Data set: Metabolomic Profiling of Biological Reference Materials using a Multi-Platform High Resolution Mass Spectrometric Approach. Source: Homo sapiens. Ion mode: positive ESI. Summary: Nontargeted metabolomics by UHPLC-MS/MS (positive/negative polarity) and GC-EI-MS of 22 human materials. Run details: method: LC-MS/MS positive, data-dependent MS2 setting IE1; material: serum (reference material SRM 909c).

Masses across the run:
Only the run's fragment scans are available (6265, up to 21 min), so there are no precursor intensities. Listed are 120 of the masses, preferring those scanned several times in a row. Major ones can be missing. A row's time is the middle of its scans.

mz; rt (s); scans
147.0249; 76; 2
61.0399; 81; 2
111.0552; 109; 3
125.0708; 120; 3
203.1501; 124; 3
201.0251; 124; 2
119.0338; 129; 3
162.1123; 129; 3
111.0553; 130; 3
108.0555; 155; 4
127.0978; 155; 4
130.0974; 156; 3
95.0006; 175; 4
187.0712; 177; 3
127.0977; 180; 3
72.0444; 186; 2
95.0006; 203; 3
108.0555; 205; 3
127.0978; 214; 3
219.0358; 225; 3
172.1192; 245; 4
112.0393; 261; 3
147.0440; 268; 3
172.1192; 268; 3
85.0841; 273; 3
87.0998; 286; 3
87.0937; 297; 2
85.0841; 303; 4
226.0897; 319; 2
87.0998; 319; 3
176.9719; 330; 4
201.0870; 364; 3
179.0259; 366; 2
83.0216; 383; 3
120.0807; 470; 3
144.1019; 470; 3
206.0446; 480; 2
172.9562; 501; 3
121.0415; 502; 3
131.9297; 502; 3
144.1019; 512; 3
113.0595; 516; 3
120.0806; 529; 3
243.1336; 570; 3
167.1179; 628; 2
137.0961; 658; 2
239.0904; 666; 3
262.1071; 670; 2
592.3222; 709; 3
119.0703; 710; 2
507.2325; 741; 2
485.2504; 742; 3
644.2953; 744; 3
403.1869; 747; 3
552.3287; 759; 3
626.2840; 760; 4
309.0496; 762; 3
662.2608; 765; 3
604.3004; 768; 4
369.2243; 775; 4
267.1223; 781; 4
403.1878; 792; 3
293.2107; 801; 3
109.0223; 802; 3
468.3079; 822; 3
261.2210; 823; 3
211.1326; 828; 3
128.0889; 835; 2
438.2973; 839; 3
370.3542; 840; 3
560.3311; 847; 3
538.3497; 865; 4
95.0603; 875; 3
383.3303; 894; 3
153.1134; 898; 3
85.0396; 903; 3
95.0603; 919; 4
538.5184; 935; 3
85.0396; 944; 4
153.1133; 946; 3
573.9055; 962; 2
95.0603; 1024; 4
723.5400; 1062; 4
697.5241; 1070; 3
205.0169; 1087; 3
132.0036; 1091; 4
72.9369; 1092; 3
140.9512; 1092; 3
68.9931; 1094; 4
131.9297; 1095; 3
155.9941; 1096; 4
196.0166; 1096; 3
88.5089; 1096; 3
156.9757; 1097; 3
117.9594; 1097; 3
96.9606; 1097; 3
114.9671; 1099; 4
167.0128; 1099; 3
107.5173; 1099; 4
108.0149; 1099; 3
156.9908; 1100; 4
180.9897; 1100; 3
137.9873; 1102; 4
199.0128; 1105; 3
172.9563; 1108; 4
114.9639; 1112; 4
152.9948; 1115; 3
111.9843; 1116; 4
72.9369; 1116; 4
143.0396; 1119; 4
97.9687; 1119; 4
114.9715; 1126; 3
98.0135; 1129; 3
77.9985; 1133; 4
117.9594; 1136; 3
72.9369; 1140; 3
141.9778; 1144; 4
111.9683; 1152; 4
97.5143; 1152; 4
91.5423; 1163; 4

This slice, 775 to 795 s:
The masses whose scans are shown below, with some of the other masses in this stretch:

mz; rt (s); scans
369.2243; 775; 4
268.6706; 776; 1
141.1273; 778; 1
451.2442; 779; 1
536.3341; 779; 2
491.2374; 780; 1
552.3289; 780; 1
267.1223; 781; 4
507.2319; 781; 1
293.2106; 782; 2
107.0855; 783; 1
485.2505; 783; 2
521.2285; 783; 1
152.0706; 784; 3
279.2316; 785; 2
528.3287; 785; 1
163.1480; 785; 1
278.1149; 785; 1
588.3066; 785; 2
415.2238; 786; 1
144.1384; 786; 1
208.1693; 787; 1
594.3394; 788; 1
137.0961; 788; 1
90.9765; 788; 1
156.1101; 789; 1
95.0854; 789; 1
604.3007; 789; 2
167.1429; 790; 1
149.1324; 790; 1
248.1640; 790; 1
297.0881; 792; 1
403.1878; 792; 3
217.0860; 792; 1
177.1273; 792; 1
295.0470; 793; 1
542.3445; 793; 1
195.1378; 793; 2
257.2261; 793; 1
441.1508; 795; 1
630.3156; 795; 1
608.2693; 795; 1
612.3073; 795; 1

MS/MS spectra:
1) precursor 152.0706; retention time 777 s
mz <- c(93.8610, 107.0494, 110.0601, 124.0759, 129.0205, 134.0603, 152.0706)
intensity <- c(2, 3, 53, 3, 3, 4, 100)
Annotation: Ion formula C8H10NO2+; adduct and structure open.
Annotated peaks: 107.0494: C7H7O+ loss of CH3NO; 110.0601: C6H8NO+ loss of C2H2O; 124.0759: C7H10NO+ loss of CO; 134.0603: C8H8NO+ loss of H2O; 152.0706: C8H10NO2+ (precursor)

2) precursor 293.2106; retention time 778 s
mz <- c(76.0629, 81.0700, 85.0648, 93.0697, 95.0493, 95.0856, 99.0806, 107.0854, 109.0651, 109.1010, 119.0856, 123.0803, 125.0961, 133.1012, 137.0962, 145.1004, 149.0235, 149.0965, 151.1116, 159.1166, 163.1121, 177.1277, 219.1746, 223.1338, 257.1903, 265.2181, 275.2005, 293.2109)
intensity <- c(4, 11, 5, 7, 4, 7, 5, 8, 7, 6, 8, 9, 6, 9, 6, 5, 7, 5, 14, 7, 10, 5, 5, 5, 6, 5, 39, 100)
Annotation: Ion formula C18H29O3+; adduct and structure open.
Annotated peaks: 81.0700: C6H9+; 85.0648: C5H9O+; 93.0697: C7H9+; 95.0493: C6H7O+ loss of C12H22O2; 95.0856: C7H11+ loss of C11H18O3; 99.0806: C6H11O+ loss of C12H18O2; 107.0854: C8H11+ loss of C10H18O3; 109.0651: C7H9O+ loss of C11H20O2; 109.1010: C8H13+ loss of C10H16O3; 119.0856: C9H11+ loss of C9H18O3; 123.0803: C8H11O+ loss of C10H18O2; 125.0961: C8H13O+ loss of C10H16O2; 133.1012: C10H13+ loss of C8H16O3; 137.0962: C9H13O+ loss of C9H16O2; 145.1004: C11H13+ loss of C7H16O3; 149.0965: C10H13O+ loss of C8H16O2; 151.1116: C10H15O+ loss of C8H14O2; 159.1166: C12H15+ loss of C6H14O3; 163.1121: C11H15O+ loss of C7H14O2; 177.1277: C12H17O+ loss of C6H12O2; 219.1746: C15H23O+ loss of C3H6O2; 223.1338: C13H19O3+ loss of C5H10; 257.1903: C18H25O+ loss of 2 H2O; 275.2005: C18H27O2+ loss of H2O; 293.2109: C18H29O3+ (precursor)

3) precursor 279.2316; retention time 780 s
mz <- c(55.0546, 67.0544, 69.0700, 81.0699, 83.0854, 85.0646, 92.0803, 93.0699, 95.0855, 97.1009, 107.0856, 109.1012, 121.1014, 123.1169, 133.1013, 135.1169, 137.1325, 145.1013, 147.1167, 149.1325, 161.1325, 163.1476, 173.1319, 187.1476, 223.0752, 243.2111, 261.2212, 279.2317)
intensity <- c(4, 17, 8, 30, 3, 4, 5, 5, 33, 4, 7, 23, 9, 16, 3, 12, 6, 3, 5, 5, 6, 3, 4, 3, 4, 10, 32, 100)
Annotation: Ion formula C18H31O2+; adduct and structure open.
Annotated peaks: 55.0546: C4H7+; 67.0544: C5H7+; 69.0700: C5H9+; 81.0699: C6H9+ loss of C12H22O2; 83.0854: C6H11+ loss of C12H20O2; 85.0646: C5H9O+ loss of C13H22O; 93.0699: C7H9+ loss of C11H22O2; 95.0855: C7H11+ loss of C11H20O2; 97.1009: C7H13+ loss of C11H18O2; 107.0856: C8H11+ loss of C10H20O2; 109.1012: C8H13+ loss of C10H18O2; 121.1014: C9H13+ loss of C9H18O2; 123.1169: C9H15+ loss of C9H16O2; 133.1013: C10H13+ loss of C8H18O2; 135.1169: C10H15+ loss of C8H16O2; 137.1325: C10H17+ loss of C8H14O2; 145.1013: C11H13+; 147.1167: C11H15+ loss of C7H16O2; 149.1325: C11H17+ loss of C7H14O2; 161.1325: C12H17+ loss of C6H14O2; 163.1476: C12H19+ loss of C6H12O2; 243.2111: C18H27+ loss of 2 H2O; 261.2212: C18H29O+ loss of H2O; 279.2317: C18H31O2+ (precursor)

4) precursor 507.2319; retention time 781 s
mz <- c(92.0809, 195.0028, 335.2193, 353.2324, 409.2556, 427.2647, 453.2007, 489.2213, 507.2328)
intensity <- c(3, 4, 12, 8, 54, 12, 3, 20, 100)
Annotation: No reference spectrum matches. No confident formula. Neutral losses: H2O to 489.2213, HPO3 to 427.2647, H3PO4 to 409.2556.

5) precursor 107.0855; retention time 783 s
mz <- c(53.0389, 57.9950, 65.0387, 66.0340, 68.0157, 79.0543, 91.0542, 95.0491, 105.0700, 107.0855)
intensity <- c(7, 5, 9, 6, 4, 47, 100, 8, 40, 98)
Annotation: Ion formula C8H11+; adduct and structure open.
Annotated peaks: 53.0389: C4H5+ loss of C4H6; 65.0387: C5H5+ loss of C3H6; 79.0543: C6H7+ loss of C2H4; 91.0542: C7H7+ loss of CH4; 107.0855: C8H11+ (precursor)

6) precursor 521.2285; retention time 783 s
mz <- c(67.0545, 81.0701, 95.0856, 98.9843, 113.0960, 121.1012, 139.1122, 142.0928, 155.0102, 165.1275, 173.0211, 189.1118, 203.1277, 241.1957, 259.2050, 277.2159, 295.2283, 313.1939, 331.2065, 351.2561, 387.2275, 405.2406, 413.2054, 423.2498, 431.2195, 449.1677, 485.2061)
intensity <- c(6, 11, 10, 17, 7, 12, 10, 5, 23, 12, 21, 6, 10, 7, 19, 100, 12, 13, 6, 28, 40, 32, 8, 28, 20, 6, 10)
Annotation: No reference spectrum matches. Candidate ion formulas, none certain: C24H38N2NaO7S+, score 0.16. Small ions: 165.1275 C11H17O+, 139.1122 C9H15O+, 121.1012 C9H13+, 113.0960 C7H13O+, 95.0856 C7H11+, 81.0701 C6H9+, 67.0545 C5H7+.

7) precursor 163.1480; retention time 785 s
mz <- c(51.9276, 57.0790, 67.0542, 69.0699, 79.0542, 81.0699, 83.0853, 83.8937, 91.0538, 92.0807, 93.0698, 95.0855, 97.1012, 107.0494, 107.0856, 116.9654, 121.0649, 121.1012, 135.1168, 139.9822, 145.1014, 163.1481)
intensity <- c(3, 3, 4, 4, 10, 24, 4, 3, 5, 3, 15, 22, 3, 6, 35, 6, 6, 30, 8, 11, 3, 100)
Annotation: Ion formula C12H19+; adduct and structure open.
Annotated peaks: 67.0542: C5H7+ loss of C7H12; 69.0699: C5H9+ loss of C7H10; 79.0542: C6H7+ loss of C6H12; 81.0699: C6H9+ loss of C6H10; 83.0853: C6H11+ loss of C6H8; 91.0538: C7H7+ loss of C5H12; 93.0698: C7H9+ loss of C5H10; 95.0855: C7H11+ loss of C5H8; 97.1012: C7H13+ loss of C5H6; 107.0856: C8H11+ loss of C4H8; 121.1012: C9H13+ loss of C3H6; 135.1168: C10H15+ loss of C2H4; 163.1481: C12H19+ (precursor)

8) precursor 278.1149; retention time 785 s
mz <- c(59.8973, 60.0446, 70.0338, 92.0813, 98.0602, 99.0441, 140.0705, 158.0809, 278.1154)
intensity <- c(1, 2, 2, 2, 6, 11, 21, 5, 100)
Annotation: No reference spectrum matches. Candidate ion formulas, none certain: C11H21NO5P+, score 0.55. If right, neutral C11H20NO5P, [M+H]+. Assuming C11H21NO5P+: assigned product ions: 140.0705 C7H10NO2+, 99.0441 C5H7O2+, 98.0602 C5H8NO+, 60.0446 C2H6NO+.

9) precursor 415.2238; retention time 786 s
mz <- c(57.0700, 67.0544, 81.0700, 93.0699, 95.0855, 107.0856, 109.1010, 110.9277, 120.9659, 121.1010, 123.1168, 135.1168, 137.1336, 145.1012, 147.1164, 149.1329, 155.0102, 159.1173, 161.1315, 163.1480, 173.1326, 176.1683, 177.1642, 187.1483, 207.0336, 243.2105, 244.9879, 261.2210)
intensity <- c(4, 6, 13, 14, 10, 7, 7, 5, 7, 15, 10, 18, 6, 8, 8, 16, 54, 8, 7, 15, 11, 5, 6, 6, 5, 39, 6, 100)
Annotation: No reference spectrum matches. Candidate ion formulas, none certain: C21H36O6P+, score 0.60. Assuming C21H36O6P+: assigned ions: 261.2210 C18H29O+, 243.2105 C18H27+, 187.1483 C14H19+, 177.1642 C13H21+, 173.1326 C13H17+, 163.1480 C12H19+, 159.1173 C12H15+, 155.0102 C3H8O5P+, 149.1329 C11H17+, 147.1164 C11H15+, 145.1012 C11H13+, 135.1168 C10H15+, 123.1168 C9H15+, 121.1010 C9H13+, 109.1010 C8H13+, 107.0856 C8H11+, 95.0855 C7H11+, 93.0699 C7H9+, 81.0700 C6H9+, 67.0544 C5H7+, 57.0700 C4H9+.

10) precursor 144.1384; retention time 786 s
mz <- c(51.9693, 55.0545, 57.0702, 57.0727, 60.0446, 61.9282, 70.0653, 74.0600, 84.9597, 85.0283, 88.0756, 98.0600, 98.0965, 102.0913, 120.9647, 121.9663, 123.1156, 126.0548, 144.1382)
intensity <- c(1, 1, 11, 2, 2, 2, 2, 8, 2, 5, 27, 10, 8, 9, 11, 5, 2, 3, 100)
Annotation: C8H18NO+; most likely C8H17NO as [M+H]+. No structure assigned.
Annotated peaks: 55.0545: C4H7+ loss of C4H11NO; 57.0702: C4H9+ loss of C4H9NO; 60.0446: C2H6NO+ loss of C6H12; 70.0653: C4H8N+ loss of C4H10O; 74.0600: C3H8NO+ loss of C5H10; 88.0756: C4H10NO+ loss of C4H8; 98.0965: C6H12N+ loss of C2H6O; 102.0913: C5H12NO+ loss of C3H6; 144.1382: C8H18NO+ (precursor)
Possible structures for C8H17NO [M+H]+ (probability): 49% Octanamide, CCCCCCCC(N)=O; 51% none of these

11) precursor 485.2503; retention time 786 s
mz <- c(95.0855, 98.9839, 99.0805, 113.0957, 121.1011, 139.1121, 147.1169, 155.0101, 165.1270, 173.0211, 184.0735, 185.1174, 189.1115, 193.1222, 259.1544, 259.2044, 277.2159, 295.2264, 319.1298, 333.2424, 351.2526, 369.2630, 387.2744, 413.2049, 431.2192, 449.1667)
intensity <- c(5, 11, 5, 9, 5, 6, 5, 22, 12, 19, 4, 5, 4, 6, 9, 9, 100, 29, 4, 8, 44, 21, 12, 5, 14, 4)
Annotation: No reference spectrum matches. Candidate ion formulas, none certain: C23H42KO8+, score 0.10. Neutral losses: 3 H2O to 431.2192, H3PO4 to 387.2744. Small ions: 147.1169 C11H15+, 139.1121 C9H15O+, 113.0957 C7H13O+.

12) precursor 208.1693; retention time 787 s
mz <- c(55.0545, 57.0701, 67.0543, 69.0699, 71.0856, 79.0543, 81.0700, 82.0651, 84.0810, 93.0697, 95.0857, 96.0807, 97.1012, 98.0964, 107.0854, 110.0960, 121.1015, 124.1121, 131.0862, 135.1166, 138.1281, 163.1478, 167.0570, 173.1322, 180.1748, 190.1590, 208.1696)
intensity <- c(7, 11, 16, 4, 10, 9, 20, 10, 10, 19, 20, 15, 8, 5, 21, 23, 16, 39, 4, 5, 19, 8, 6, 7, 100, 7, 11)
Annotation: Ion formula C13H22NO+; adduct and structure open.
Annotated peaks: 55.0545: C4H7+ loss of C9H15NO; 57.0701: C4H9+ loss of C9H13NO; 67.0543: C5H7+ loss of C8H15NO; 69.0699: C5H9+ loss of C8H13NO; 71.0856: C5H11+ loss of C8H11NO; 79.0543: C6H7+ loss of C7H15NO; 81.0700: C6H9+ loss of C7H13NO; 82.0651: C5H8N+ loss of C8H14O; 84.0810: C5H10N+ loss of C8H12O; 93.0697: C7H9+ loss of C6H13NO; 95.0857: C7H11+ loss of C6H11NO; 96.0807: C6H10N+ loss of C7H12O; 97.1012: C7H13+ loss of C6H9NO; 98.0964: C6H12N+ loss of C7H10O; 107.0854: C8H11+ loss of C5H11NO; 110.0960: C7H12N+ loss of C6H10O; 121.1015: C9H13+ loss of C4H9NO; 124.1121: C8H14N+ loss of C5H8O; 131.0862: C10H11+; 135.1166: C10H15+ loss of C3H7NO; 138.1281: C9H16N+ loss of C4H6O; 163.1478: C12H19+ loss of CH3NO; 173.1322: C13H17+ loss of H2O + NH3; 180.1748: C12H22N+ loss of CO; 190.1590: C13H20N+ loss of H2O; 208.1696: C13H22NO+ (precursor)

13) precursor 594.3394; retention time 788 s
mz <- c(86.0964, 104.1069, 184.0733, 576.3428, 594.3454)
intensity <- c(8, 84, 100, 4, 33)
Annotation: Tentative composition C28H53NO10P+.
Annotated peaks: 86.0964: C5H12N+; 104.1069: C5H14NO+; 184.0733: C5H15NO4P+; 594.3454: C28H53NO10P+ (precursor)

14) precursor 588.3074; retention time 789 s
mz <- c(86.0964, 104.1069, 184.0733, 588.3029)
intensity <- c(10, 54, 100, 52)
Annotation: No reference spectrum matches. No confident formula. Small ions: 104.1069 C5H14NO+, 86.0964 C5H12N+. Commonly read as 104.1069 (choline), though other structures fit.

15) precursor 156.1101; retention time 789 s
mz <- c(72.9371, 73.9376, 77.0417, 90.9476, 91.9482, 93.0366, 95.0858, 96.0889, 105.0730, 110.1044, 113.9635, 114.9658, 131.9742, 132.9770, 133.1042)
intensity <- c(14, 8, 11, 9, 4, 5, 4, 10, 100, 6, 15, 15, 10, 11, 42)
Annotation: Tentative composition C9H15O2+. What was isolated is the M+1 isotope of that ion.

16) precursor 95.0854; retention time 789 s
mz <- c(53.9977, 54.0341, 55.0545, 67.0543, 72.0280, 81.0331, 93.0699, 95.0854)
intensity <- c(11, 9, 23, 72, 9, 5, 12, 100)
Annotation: Ion formula C7H11+; adduct and structure open.
Annotated peaks: 55.0545: C4H7+ loss of C3H4; 67.0543: C5H7+ loss of C2H4; 95.0854: C7H11+ (precursor)

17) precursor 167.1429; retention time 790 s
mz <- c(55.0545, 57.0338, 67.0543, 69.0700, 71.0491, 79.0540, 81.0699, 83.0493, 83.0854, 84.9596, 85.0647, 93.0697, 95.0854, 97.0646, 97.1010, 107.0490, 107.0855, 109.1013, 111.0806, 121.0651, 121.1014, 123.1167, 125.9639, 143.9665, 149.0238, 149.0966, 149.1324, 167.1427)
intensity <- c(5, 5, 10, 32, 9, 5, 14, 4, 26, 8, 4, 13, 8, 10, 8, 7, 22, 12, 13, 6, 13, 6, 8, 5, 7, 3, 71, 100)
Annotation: Ion formula C11H19O+; adduct and structure open.
Annotated peaks: 55.0545: C4H7+ loss of C7H12O; 57.0338: C3H5O+ loss of C8H14; 67.0543: C5H7+ loss of C6H12O; 69.0700: C5H9+ loss of C6H10O; 71.0491: C4H7O+ loss of C7H12; 79.0540: C6H7+ loss of C5H12O; 81.0699: C6H9+ loss of C5H10O; 83.0493: C5H7O+ loss of C6H12; 83.0854: C6H11+ loss of C5H8O; 85.0647: C5H9O+ loss of C6H10; 93.0697: C7H9+ loss of C4H10O; 95.0854: C7H11+ loss of C4H8O; 97.0646: C6H9O+ loss of C5H10; 97.1010: C7H13+ loss of C4H6O; 107.0855: C8H11+ loss of C3H8O; 109.1013: C8H13+ loss of C3H6O; 111.0806: C7H11O+ loss of C4H8; 121.1014: C9H13+ loss of C2H6O; 123.1167: C9H15+ loss of C2H4O; 149.1324: C11H17+ loss of H2O; 167.1427: C11H19O+ (precursor)

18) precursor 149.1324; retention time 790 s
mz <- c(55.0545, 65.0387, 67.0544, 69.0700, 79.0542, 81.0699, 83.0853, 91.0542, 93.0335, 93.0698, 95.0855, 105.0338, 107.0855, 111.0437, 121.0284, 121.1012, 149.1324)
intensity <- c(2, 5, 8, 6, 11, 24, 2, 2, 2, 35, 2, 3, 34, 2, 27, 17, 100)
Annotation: Ion formula C11H17+; adduct and structure open.
Annotated peaks: 55.0545: C4H7+ loss of C7H10; 65.0387: C5H5+ loss of C6H12; 67.0544: C5H7+ loss of C6H10; 69.0700: C5H9+ loss of C6H8; 79.0542: C6H7+ loss of C5H10; 81.0699: C6H9+ loss of C5H8; 83.0853: C6H11+ loss of C5H6; 91.0542: C7H7+ loss of C4H10; 93.0698: C7H9+ loss of C4H8; 95.0855: C7H11+ loss of C4H6; 107.0855: C8H11+ loss of C3H6; 121.1012: C9H13+ loss of C2H4; 149.1324: C11H17+ (precursor)

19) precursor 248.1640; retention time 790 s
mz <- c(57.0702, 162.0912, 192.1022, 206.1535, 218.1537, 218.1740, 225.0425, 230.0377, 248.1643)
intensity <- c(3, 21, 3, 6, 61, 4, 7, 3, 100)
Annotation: Ion formula C15H22NO2+; adduct and structure open.
Annotated peaks: 57.0702: C4H9+ loss of C11H13NO2; 162.0912: C10H12NO+ loss of C5H10O; 192.1022: C11H14NO2+ loss of C4H8; 206.1535: C13H20NO+ loss of C2H2O; 218.1537: C14H20NO+ loss of CH2O; 248.1643: C15H22NO2+ (precursor)

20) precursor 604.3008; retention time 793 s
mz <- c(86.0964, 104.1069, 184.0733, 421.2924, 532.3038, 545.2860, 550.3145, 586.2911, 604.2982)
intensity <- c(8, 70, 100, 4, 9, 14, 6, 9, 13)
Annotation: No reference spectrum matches. No confident formula. Small ions: 104.1069 C5H14NO+, 86.0964 C5H12N+. Commonly read as 104.1069 (choline), though other structures fit.

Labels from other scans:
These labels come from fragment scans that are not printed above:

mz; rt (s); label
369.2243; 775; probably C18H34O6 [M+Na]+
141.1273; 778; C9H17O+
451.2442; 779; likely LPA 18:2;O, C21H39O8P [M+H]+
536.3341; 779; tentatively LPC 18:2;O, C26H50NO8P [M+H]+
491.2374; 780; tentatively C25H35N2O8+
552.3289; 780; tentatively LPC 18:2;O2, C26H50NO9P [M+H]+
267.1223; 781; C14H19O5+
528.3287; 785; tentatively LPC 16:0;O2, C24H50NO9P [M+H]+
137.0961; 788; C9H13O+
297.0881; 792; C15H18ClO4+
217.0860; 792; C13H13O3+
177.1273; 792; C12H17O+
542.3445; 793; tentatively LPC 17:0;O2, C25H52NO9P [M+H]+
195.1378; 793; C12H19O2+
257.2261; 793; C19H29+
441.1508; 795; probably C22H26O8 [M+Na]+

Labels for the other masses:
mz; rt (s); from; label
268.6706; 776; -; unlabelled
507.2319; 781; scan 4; unlabelled
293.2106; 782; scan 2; C18H29O3+
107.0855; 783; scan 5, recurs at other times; C8H11+ (perhaps background, or a peak's tail)
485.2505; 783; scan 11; unlabelled
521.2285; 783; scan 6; unlabelled
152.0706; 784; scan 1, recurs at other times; C8H10NO2+ (perhaps background, or a peak's tail)
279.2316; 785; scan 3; C18H31O2+
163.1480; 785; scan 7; C12H19+
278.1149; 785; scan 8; unlabelled
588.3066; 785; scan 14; unlabelled
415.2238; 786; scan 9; unlabelled
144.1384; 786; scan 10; probably C8H17NO [M+H]+
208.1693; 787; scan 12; C13H22NO+
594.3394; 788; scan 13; tentatively C28H53NO10P+
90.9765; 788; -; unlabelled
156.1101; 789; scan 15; perhaps an isotope peak of C9H15O2+
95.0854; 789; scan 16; C7H11+
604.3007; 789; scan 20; unlabelled
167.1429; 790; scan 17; C11H19O+
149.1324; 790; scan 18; C11H17+
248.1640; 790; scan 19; C15H22NO2+
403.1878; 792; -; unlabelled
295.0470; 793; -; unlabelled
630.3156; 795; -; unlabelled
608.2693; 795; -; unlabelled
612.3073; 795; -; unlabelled